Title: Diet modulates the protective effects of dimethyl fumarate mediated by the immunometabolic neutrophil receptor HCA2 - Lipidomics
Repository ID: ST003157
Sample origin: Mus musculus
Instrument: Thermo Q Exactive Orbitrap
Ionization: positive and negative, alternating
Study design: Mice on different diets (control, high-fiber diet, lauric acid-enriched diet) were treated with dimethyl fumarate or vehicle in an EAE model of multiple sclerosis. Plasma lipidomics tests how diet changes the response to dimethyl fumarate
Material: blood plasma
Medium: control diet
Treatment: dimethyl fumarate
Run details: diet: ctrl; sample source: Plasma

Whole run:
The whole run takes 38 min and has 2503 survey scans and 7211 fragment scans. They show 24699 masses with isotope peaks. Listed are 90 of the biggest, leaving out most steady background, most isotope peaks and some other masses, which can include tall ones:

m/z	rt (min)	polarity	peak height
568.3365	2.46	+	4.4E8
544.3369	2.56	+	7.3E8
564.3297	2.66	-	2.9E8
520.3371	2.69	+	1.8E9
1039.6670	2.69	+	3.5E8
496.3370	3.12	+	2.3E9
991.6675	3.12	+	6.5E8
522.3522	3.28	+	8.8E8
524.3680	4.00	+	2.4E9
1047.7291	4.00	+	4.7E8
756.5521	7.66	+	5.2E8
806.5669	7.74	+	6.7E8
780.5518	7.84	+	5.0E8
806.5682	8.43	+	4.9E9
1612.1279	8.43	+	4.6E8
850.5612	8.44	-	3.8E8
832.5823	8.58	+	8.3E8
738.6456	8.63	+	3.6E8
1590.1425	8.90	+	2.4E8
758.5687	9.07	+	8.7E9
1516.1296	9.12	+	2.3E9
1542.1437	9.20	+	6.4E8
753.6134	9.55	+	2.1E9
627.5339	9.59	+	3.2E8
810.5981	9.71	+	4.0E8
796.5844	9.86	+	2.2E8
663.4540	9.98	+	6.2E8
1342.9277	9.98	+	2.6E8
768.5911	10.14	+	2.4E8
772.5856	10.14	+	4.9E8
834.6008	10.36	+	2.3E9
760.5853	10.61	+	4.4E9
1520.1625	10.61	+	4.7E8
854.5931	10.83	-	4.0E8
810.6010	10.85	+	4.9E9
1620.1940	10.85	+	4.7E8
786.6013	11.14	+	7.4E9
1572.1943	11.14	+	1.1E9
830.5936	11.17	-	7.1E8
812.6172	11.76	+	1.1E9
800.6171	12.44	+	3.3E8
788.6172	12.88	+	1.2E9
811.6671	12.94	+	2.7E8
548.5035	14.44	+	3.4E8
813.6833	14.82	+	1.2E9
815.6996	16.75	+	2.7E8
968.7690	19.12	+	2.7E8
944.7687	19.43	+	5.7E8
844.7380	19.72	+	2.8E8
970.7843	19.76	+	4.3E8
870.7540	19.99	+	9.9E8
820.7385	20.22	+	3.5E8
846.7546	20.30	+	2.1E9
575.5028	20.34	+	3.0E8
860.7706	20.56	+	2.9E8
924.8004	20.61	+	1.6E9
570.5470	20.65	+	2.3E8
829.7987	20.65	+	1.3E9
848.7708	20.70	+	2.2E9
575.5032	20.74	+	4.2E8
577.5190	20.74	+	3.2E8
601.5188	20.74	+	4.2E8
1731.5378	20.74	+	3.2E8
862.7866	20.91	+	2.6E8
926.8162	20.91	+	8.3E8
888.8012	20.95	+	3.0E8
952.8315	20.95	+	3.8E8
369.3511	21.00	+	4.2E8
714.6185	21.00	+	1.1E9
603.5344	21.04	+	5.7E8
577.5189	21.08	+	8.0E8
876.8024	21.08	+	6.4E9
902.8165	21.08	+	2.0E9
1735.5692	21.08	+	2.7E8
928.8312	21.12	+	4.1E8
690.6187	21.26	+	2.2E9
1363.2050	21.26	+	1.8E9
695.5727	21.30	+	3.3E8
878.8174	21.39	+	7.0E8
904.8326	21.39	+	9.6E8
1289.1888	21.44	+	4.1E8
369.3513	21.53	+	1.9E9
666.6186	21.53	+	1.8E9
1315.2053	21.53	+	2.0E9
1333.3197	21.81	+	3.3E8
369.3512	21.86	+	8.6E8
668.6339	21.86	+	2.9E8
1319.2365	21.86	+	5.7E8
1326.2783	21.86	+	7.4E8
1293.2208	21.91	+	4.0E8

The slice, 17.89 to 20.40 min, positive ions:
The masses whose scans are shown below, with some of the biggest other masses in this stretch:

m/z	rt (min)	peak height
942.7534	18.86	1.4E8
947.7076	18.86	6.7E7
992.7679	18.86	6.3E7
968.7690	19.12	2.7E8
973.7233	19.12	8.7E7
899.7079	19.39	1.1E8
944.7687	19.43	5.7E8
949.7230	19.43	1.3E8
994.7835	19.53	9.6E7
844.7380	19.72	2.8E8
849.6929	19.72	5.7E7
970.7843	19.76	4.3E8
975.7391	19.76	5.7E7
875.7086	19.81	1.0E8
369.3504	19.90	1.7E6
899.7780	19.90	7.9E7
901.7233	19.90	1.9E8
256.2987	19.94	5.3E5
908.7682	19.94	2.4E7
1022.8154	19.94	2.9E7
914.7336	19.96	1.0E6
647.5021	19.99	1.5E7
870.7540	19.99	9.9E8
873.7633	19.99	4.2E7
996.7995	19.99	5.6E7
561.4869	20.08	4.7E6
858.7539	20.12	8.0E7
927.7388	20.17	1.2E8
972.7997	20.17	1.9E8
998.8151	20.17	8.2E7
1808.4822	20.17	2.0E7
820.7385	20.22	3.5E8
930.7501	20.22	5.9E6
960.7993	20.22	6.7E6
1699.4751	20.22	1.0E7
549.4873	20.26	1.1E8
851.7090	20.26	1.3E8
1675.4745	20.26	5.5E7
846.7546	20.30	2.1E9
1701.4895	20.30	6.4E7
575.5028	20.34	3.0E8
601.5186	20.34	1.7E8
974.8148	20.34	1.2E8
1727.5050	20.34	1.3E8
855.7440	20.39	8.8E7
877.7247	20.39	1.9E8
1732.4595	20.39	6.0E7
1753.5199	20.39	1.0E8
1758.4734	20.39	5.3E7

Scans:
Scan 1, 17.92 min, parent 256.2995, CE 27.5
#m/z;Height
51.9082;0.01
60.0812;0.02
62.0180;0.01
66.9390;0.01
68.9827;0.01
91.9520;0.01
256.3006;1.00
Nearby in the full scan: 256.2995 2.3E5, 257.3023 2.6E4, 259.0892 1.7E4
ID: Ion formula C17H38N+; adduct and structure open.

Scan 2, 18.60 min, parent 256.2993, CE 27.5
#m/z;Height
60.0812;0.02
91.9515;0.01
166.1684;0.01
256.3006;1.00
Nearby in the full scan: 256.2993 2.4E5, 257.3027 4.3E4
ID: Ion formula C17H38N+; adduct and structure open.

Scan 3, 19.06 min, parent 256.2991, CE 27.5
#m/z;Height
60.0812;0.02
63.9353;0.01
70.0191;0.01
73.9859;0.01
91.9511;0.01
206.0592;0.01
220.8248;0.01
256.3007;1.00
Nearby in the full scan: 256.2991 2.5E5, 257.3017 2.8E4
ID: Tentative composition C17H38N+.

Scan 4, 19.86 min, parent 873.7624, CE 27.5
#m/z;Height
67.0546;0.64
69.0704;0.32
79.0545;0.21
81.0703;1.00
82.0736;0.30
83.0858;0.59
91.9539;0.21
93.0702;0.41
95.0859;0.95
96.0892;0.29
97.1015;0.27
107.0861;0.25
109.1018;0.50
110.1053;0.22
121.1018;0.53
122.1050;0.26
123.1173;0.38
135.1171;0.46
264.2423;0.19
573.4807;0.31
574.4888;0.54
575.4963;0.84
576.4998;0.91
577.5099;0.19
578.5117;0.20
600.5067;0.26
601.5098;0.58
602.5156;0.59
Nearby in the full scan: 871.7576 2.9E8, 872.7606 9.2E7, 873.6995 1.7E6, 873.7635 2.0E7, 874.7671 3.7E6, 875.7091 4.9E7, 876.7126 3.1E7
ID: Ion formula C54H101N2O6+; adduct and structure open. This ion alone may not settle the call. Estimated probability 0.98.
Annotated peaks: 67.0546 C5H7+; 69.0704 C5H9+; 79.0545 C6H7+; 81.0703 C6H9+; 83.0858 C6H11+; 93.0702 C7H9+; 95.0859 C7H11+; 97.1015 C7H13+; 107.0861 C8H11+; 109.1018 C8H13+; 121.1018 C9H13+; 123.1173 C9H15+; 135.1171 C10H15+; 573.4807 C36H63NO4+•; 574.4888 C36H64NO4+; 575.4963 C36H65NO4+•; 576.4998 C36H66NO4+; 577.5099 C36H67NO4+•; 578.5117 C36H68NO4+; 601.5098 C38H67NO4+•; 602.5156 C38H68NO4+

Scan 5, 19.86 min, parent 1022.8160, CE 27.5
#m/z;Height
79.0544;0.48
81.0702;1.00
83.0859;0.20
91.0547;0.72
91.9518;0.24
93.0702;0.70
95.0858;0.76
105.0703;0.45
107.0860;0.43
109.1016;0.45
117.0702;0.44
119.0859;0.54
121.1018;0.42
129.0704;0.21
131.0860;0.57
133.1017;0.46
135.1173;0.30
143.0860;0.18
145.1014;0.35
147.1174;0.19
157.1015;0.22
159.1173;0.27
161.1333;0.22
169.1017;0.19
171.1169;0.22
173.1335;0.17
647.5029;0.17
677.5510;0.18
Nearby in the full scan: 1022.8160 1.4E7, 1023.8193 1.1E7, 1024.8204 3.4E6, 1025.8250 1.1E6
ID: Tentative composition C67H108NO6+.
Annotated peaks: 79.0544 C6H7+; 81.0702 C6H9+; 83.0859 C6H11+; 91.0547 C7H7+; 93.0702 C7H9+; 95.0858 C7H11+; 105.0703 C8H9+; 107.0860 C8H11+; 109.1016 C8H13+; 117.0702 C9H9+; 119.0859 C9H11+; 121.1018 C9H13+; 129.0704 C10H9+; 131.0860 C10H11+; 133.1017 C10H13+; 135.1173 C10H15+; 143.0860 C11H11+; 145.1014 C11H13+; 147.1174 C11H15+; 157.1015 C12H13+; 159.1173 C12H15+; 161.1333 C12H17+; 169.1017 C13H13+; 171.1169 C13H15+; 173.1335 C13H17+; 647.5029 C43H67O4+; 677.5510 C45H73O4+

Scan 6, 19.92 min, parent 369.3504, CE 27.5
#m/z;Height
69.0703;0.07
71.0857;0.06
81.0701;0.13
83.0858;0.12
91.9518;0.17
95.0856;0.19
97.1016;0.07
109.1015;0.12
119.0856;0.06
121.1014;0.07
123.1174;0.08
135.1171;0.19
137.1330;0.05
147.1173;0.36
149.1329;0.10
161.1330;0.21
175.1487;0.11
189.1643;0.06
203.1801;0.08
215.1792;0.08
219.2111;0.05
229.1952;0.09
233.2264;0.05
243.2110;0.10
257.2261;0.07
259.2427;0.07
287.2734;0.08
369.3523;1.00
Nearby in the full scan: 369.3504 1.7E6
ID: Ion formula C27H45+; adduct and structure open. Estimated probability 1.00. Likely class: Steroids and steroid derivatives.
Annotated peaks: 69.0703 C5H9+; 71.0857 C5H11+; 81.0701 C6H9+; 83.0858 C6H11+; 95.0856 C7H11+; 97.1016 C7H13+; 109.1015 C8H13+; 119.0856 C9H11+; 121.1014 C9H13+; 123.1174 C9H15+; 135.1171 C10H15+; 137.1330 C10H17+; 147.1173 C11H15+; 149.1329 C11H17+; 161.1330 C12H17+; 175.1487 C13H19+; 189.1643 C14H21+; 203.1801 C15H23+; 215.1792 C16H23+; 219.2111 C16H27+; 229.1952 C17H25+; 233.2264 C17H29+; 243.2110 C18H27+; 257.2261 C19H29+; 259.2427 C19H31+; 287.2734 C21H35+ (loss of C6H10); 369.3523 C27H45+ (precursor)

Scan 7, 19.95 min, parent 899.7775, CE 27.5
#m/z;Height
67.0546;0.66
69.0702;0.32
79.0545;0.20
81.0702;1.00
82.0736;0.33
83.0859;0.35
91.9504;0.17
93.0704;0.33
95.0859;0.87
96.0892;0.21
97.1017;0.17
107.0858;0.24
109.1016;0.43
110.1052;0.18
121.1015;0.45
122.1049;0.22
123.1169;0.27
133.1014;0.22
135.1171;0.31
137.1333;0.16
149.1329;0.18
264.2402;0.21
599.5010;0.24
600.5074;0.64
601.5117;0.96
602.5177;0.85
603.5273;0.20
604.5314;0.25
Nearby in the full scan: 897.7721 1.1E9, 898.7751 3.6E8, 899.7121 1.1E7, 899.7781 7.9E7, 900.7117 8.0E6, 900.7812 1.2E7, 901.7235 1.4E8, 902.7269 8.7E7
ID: Ion formula C56H103N2O6+; adduct and structure open. This ion alone may not settle the call. Estimated probability 0.97.
Annotated peaks: 67.0546 C5H7+; 69.0702 C5H9+; 79.0545 C6H7+; 81.0702 C6H9+; 83.0859 C6H11+; 93.0704 C7H9+; 95.0859 C7H11+; 97.1017 C7H13+; 107.0858 C8H11+; 109.1016 C8H13+; 121.1015 C9H13+; 123.1169 C9H15+; 133.1014 C10H13+; 135.1171 C10H15+; 137.1333 C10H17+; 149.1329 C11H17+; 601.5117 C38H67NO4+•; 602.5177 C38H68NO4+; 603.5273 C38H69NO4+•; 604.5314 C38H70NO4+

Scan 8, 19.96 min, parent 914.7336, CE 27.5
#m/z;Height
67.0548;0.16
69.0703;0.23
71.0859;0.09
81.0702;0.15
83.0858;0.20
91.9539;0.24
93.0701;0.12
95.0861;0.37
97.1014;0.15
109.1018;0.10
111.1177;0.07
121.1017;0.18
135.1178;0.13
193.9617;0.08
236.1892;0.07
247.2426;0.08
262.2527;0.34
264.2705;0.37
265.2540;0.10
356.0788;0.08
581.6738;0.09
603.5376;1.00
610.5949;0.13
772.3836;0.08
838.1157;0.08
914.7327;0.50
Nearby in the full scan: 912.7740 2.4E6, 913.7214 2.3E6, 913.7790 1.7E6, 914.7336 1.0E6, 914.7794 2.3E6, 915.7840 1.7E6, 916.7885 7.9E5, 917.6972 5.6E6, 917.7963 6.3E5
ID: Low-mass fragments fit 135.1178 C10H15+, 121.1017 C9H13+, 111.1177 C8H15+, 109.1018 C8H13+, 97.1014 C7H13+, 95.0861 C7H11+, 93.0701 C7H9+, 83.0858 C6H11+, 81.0702 C6H9+, 71.0859 C5H11+, 69.0703 C5H9+, 67.0548 C5H7+. Formula: undetermined. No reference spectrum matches. The spectrum may be mixed.

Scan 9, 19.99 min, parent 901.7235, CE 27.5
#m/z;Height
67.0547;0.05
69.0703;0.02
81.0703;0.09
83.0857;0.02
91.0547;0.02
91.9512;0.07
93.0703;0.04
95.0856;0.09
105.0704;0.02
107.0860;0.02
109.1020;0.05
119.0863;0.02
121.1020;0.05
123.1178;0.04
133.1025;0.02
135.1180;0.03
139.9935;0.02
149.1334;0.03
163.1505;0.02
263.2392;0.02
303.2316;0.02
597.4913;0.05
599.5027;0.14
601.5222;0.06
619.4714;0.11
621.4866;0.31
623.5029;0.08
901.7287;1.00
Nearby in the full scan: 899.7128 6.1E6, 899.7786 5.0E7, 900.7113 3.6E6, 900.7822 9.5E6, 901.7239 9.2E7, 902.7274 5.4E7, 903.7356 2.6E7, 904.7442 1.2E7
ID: Tentative composition C57H98NaO6+.
Annotated peaks: 67.0547 C5H7+; 69.0703 C5H9+; 81.0703 C6H9+; 83.0857 C6H11+; 91.0547 C7H7+; 93.0703 C7H9+; 95.0856 C7H11+; 105.0704 C8H9+; 107.0860 C8H11+; 109.1020 C8H13+; 119.0863 C9H11+; 121.1020 C9H13+; 123.1178 C9H15+; 133.1025 C10H13+; 135.1180 C10H15+; 149.1334 C11H17+; 263.2392 C18H31O+; 901.7287 C57H98NaO6+ (precursor)

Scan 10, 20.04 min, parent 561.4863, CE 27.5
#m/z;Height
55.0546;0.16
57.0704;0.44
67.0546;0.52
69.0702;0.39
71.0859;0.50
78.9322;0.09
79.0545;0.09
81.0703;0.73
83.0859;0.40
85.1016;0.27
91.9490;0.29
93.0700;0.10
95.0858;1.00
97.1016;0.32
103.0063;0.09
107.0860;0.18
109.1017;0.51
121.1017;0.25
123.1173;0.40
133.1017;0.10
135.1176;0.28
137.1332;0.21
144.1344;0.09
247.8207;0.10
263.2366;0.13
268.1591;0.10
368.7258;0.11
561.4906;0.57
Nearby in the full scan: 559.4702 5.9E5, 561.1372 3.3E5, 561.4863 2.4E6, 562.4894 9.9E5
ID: Ion formula C36H65O4+; adduct and structure open. Estimated probability 1.00.
Annotated peaks: 55.0546 C4H7+; 57.0704 C4H9+; 67.0546 C5H7+; 69.0702 C5H9+; 71.0859 C5H11+; 79.0545 C6H7+; 81.0703 C6H9+; 83.0859 C6H11+; 85.1016 C6H13+; 93.0700 C7H9+; 95.0858 C7H11+; 97.1016 C7H13+; 107.0860 C8H11+; 109.1017 C8H13+; 121.1017 C9H13+; 123.1173 C9H15+; 133.1017 C10H13+; 135.1176 C10H15+; 137.1332 C10H17+; 263.2366 C18H31O+; 561.4906 C36H65O4+ (precursor)

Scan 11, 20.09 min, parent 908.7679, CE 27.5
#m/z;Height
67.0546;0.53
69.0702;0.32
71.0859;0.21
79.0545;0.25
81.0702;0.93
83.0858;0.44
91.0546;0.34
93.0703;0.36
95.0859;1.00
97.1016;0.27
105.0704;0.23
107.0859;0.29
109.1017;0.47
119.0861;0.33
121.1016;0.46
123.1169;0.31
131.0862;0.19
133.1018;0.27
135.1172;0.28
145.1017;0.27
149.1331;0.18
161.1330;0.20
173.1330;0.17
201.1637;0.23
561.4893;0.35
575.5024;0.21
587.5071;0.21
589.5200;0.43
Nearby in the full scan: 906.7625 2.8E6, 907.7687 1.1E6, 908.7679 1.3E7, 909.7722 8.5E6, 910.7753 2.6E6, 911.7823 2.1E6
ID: Ion C58H102NO6+, likely [M+NH4]+ of C58H98O6; structure open. Estimated probability 0.95.
Annotated peaks: 67.0546 C5H7+; 69.0702 C5H9+; 71.0859 C5H11+; 79.0545 C6H7+; 81.0702 C6H9+; 83.0858 C6H11+; 91.0546 C7H7+; 93.0703 C7H9+; 95.0859 C7H11+; 97.1016 C7H13+; 105.0704 C8H9+; 107.0859 C8H11+; 109.1017 C8H13+; 119.0861 C9H11+; 121.1016 C9H13+; 123.1169 C9H15+; 131.0862 C10H11+; 133.1018 C10H13+; 135.1172 C10H15+; 145.1017 C11H13+; 149.1331 C11H17+; 161.1330 C12H17+; 173.1330 C13H17+; 201.1637 C15H21+; 561.4893 C36H65O4+; 575.5024 C37H67O4+; 587.5071 C38H67O4+; 589.5200 C38H69O4+

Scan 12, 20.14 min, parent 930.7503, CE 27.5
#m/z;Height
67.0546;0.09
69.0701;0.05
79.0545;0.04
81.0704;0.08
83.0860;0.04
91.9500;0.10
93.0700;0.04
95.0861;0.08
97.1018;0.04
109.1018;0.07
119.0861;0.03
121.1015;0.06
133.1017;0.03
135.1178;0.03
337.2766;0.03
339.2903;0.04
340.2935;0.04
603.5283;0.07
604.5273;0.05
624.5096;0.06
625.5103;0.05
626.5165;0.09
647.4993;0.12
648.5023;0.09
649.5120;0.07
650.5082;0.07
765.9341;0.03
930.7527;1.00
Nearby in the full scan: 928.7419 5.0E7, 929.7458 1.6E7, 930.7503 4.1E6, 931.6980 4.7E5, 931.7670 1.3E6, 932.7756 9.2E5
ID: Ion formula C58H101NNaO6+; adduct and structure open. This ion alone may not settle the call. Estimated probability 0.97.
Annotated peaks: 67.0546 C5H7+; 69.0701 C5H9+; 79.0545 C6H7+; 81.0704 C6H9+; 83.0860 C6H11+; 93.0700 C7H9+; 95.0861 C7H11+; 97.1018 C7H13+; 109.1018 C8H13+; 119.0861 C9H11+; 121.1015 C9H13+; 133.1017 C10H13+; 135.1178 C10H15+; 337.2766 C21H37O3+; 603.5283 C38H69NO4+•; 647.4993 C41H68NaO4+; 649.5120 C42H67NO4+•; 930.7527 C58H101NNaO6+ (precursor)

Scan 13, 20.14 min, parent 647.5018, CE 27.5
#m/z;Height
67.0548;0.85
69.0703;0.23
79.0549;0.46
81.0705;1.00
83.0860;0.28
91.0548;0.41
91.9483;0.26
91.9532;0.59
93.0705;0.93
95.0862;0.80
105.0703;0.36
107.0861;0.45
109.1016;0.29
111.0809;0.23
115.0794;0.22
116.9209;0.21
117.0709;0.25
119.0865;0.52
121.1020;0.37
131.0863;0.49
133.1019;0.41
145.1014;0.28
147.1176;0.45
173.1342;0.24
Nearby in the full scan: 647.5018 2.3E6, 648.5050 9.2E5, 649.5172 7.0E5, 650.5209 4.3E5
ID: This mass peaks at the same time as that of scan 5, whose fragments include this mass, so it may be a piece broken off in the ion source. Without that clue: Ion formula C41H68NaO4+; adduct and structure open. This ion alone may not settle the call. Estimated probability 0.97.
Annotated peaks: 67.0548 C5H7+; 69.0703 C5H9+; 79.0549 C6H7+; 81.0705 C6H9+; 83.0860 C6H11+; 91.0548 C7H7+; 93.0705 C7H9+; 95.0862 C7H11+; 105.0703 C8H9+; 107.0861 C8H11+; 109.1016 C8H13+; 111.0809 C7H11O+; 117.0709 C9H9+; 119.0865 C9H11+; 121.1020 C9H13+; 131.0863 C10H11+; 133.1019 C10H13+; 145.1014 C11H13+; 147.1176 C11H15+; 173.1342 C13H17+

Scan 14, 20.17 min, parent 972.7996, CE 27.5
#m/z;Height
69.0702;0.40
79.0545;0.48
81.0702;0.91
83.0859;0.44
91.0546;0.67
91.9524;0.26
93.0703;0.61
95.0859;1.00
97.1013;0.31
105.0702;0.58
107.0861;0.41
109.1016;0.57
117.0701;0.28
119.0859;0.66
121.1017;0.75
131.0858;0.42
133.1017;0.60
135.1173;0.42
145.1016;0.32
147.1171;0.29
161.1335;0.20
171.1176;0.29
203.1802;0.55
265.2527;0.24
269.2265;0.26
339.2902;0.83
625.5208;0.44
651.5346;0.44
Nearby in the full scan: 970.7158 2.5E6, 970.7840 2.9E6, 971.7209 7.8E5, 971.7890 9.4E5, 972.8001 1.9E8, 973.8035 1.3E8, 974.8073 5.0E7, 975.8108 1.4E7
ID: Tentative composition C63H106NO6+.
Annotated peaks: 69.0702 C5H9+; 79.0545 C6H7+; 81.0702 C6H9+; 83.0859 C6H11+; 91.0546 C7H7+; 93.0703 C7H9+; 95.0859 C7H11+; 97.1013 C7H13+; 105.0702 C8H9+; 107.0861 C8H11+; 109.1016 C8H13+; 117.0701 C9H9+; 119.0859 C9H11+; 121.1017 C9H13+; 131.0858 C10H11+; 133.1017 C10H13+; 135.1173 C10H15+; 145.1016 C11H13+; 147.1171 C11H15+; 161.1335 C12H17+; 171.1176 C13H15+; 203.1802 C15H23+; 265.2527 C18H33O+; 269.2265 C20H29+; 339.2902 C21H39O3+; 625.5208 C41H69O4+; 651.5346 C43H71O4+

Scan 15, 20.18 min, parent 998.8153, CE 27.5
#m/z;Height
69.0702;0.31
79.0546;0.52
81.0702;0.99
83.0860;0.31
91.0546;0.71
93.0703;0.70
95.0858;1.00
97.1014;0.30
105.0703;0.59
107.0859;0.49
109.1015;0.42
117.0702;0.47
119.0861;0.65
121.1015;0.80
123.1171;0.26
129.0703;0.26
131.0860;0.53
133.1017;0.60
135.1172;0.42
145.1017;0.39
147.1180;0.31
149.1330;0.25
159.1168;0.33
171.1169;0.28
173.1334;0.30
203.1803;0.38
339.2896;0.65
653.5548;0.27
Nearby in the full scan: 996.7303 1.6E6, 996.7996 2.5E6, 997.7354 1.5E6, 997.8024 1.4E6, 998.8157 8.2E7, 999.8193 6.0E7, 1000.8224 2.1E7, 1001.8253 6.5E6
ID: Tentative composition C65H108NO6+.
Annotated peaks: 69.0702 C5H9+; 79.0546 C6H7+; 81.0702 C6H9+; 83.0860 C6H11+; 91.0546 C7H7+; 93.0703 C7H9+; 95.0858 C7H11+; 97.1014 C7H13+; 105.0703 C8H9+; 107.0859 C8H11+; 109.1015 C8H13+; 117.0702 C9H9+; 119.0861 C9H11+; 121.1015 C9H13+; 123.1171 C9H15+; 129.0703 C10H9+; 131.0860 C10H11+; 133.1017 C10H13+; 135.1172 C10H15+; 145.1017 C11H13+; 147.1180 C11H15+; 149.1330 C11H17+; 159.1168 C12H15+; 171.1169 C13H15+; 173.1334 C13H17+; 203.1803 C15H23+; 339.2896 C21H39O3+; 653.5548 C43H73O4+

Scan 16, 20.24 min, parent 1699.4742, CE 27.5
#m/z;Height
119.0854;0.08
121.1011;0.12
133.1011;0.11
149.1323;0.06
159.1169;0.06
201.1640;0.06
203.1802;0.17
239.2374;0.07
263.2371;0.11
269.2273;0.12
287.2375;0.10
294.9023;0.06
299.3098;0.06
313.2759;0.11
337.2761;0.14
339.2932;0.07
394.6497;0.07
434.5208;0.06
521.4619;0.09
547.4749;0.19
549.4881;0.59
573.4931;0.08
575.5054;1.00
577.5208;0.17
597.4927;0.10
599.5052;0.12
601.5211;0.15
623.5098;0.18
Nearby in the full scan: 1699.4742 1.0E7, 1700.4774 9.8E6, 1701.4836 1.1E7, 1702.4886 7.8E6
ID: Ion formula C108H196NO12+; adduct and structure open. This ion alone may not settle the call. Much of the strong signal is not assigned to this ion.

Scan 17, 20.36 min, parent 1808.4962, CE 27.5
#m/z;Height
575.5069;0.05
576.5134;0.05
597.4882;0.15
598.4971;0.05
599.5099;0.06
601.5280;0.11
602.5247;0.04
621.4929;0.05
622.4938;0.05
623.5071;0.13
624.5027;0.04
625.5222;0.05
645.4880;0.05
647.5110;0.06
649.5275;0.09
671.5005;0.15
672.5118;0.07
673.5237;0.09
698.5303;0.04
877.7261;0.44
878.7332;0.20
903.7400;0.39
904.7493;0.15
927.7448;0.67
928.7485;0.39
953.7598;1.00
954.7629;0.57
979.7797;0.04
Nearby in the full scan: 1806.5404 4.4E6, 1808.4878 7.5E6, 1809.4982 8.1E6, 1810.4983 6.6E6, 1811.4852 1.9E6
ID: Tentative composition C116H200NaO12+. This ion alone may not settle the call. Much of the strong signal is not assigned to this ion.

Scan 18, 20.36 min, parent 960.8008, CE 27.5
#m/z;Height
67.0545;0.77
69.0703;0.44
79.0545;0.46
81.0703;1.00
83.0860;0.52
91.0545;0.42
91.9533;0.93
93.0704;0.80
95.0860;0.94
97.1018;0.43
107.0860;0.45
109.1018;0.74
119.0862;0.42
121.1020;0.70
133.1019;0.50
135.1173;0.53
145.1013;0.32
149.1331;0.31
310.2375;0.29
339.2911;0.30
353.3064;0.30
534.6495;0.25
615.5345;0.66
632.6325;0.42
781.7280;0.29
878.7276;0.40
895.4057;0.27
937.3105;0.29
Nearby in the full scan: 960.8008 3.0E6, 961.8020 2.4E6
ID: Tentative composition C62H106NO6+. Estimated probability 0.80.
Annotated peaks: 67.0545 C5H7+; 69.0703 C5H9+; 79.0545 C6H7+; 81.0703 C6H9+; 83.0860 C6H11+; 91.0545 C7H7+; 93.0704 C7H9+; 95.0860 C7H11+; 97.1018 C7H13+; 107.0860 C8H11+; 109.1018 C8H13+; 119.0862 C9H11+; 121.1020 C9H13+; 133.1019 C10H13+; 135.1173 C10H15+; 145.1013 C11H13+; 149.1331 C11H17+; 310.2375 C18H32NO3+; 339.2911 C21H39O3+; 353.3064 C22H41O3+; 615.5345 C40H71O4+; 632.6325 C42H82NO2+; 878.7276 C56H96NO6+ (loss of C6H10)

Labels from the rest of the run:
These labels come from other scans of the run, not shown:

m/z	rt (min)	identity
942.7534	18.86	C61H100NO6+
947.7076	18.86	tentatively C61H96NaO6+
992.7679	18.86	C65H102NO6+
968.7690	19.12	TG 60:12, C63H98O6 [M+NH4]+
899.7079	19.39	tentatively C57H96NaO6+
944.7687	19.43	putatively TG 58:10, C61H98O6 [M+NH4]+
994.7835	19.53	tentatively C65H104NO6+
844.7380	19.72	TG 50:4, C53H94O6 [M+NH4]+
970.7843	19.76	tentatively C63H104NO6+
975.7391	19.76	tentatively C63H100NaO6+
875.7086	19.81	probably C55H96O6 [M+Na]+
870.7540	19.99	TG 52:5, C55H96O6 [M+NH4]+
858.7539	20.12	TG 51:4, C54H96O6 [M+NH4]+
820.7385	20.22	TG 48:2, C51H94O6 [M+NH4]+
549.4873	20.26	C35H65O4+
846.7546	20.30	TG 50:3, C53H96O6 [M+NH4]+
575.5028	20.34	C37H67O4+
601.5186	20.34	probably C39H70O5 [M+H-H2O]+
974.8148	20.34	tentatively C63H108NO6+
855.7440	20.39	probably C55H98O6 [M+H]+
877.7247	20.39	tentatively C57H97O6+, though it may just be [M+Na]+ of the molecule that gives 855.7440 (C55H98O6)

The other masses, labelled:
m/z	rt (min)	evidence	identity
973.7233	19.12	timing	probably [M+Na]+ of the molecule that gives 968.7690 (TG 60:12)
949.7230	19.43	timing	probably [M+Na]+ of the molecule that gives 944.7687 (putatively TG 58:10)
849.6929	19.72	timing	probably [M+Na]+ of the molecule that gives 844.7380 (TG 50:4)
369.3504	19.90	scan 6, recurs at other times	C27H45+ (perhaps background, or a peak's tail)
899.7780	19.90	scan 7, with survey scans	probably an isotope peak of 896.7692, and not the ion that its scan alone suggests
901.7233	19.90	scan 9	tentatively C57H98NaO6+
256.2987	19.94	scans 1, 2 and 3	probably C17H38N+
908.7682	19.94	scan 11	probably C58H98O6 [M+NH4]+
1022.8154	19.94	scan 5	tentatively C67H108NO6+
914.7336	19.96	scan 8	not assigned
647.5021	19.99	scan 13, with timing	C41H68NaO4+, probably an in-source fragment of the molecule that gives 1022.8154 (tentatively C67H108NO6+)
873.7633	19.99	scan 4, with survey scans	probably an isotope peak of 870.7540, and not the ion that its scan alone suggests
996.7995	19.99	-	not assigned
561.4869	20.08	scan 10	C36H65O4+
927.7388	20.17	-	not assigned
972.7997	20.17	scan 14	tentatively C63H106NO6+
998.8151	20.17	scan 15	tentatively C65H108NO6+
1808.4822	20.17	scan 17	tentatively C116H200NaO12+ (the spectrum may be mixed)
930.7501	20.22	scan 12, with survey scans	probably an isotope peak of 927.7388, and not the ion that its scan alone suggests
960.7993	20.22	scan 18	tentatively C62H106NO6+
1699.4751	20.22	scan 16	probably C108H196NO12+ (the spectrum may be mixed)
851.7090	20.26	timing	probably [M+Na]+ of the molecule that gives 846.7546 (TG 50:3)
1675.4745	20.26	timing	probably [2M+NH4]+ of the molecule that gives 846.7546 (TG 50:3)
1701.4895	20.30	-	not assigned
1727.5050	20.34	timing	probably [2M+NH4]+ of the molecule that gives 855.7440 (C55H98O6)
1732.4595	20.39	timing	probably [2M+Na]+ of the molecule that gives 855.7440 (C55H98O6)
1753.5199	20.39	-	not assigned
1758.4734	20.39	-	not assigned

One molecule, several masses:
- At 19.12 min, 2 masses probably come from one molecule, TG 60:12 (C63H98O6): 968.7690 [M+NH4]+ and 973.7233 [M+Na]+.
- At 19.43 min, 2 masses probably come from one molecule, putatively TG 58:10 (C61H98O6): 944.7687 [M+NH4]+ and 949.7230 [M+Na]+.
- At 19.72 min, 2 masses probably come from one molecule, TG 50:4 (C53H94O6): 844.7380 [M+NH4]+ and 849.6929 [M+Na]+.
- At 20.30 min, 3 masses probably come from one molecule, TG 50:3 (C53H96O6): 846.7546 [M+NH4]+, 851.7090 [M+Na]+ and 1675.4745 [2M+NH4]+.
- At 20.39 min, 3 masses probably come from one molecule, C55H98O6: 855.7440 [M+H]+, 1732.4595 [2M+Na]+ and 1727.5050 [2M+NH4]+.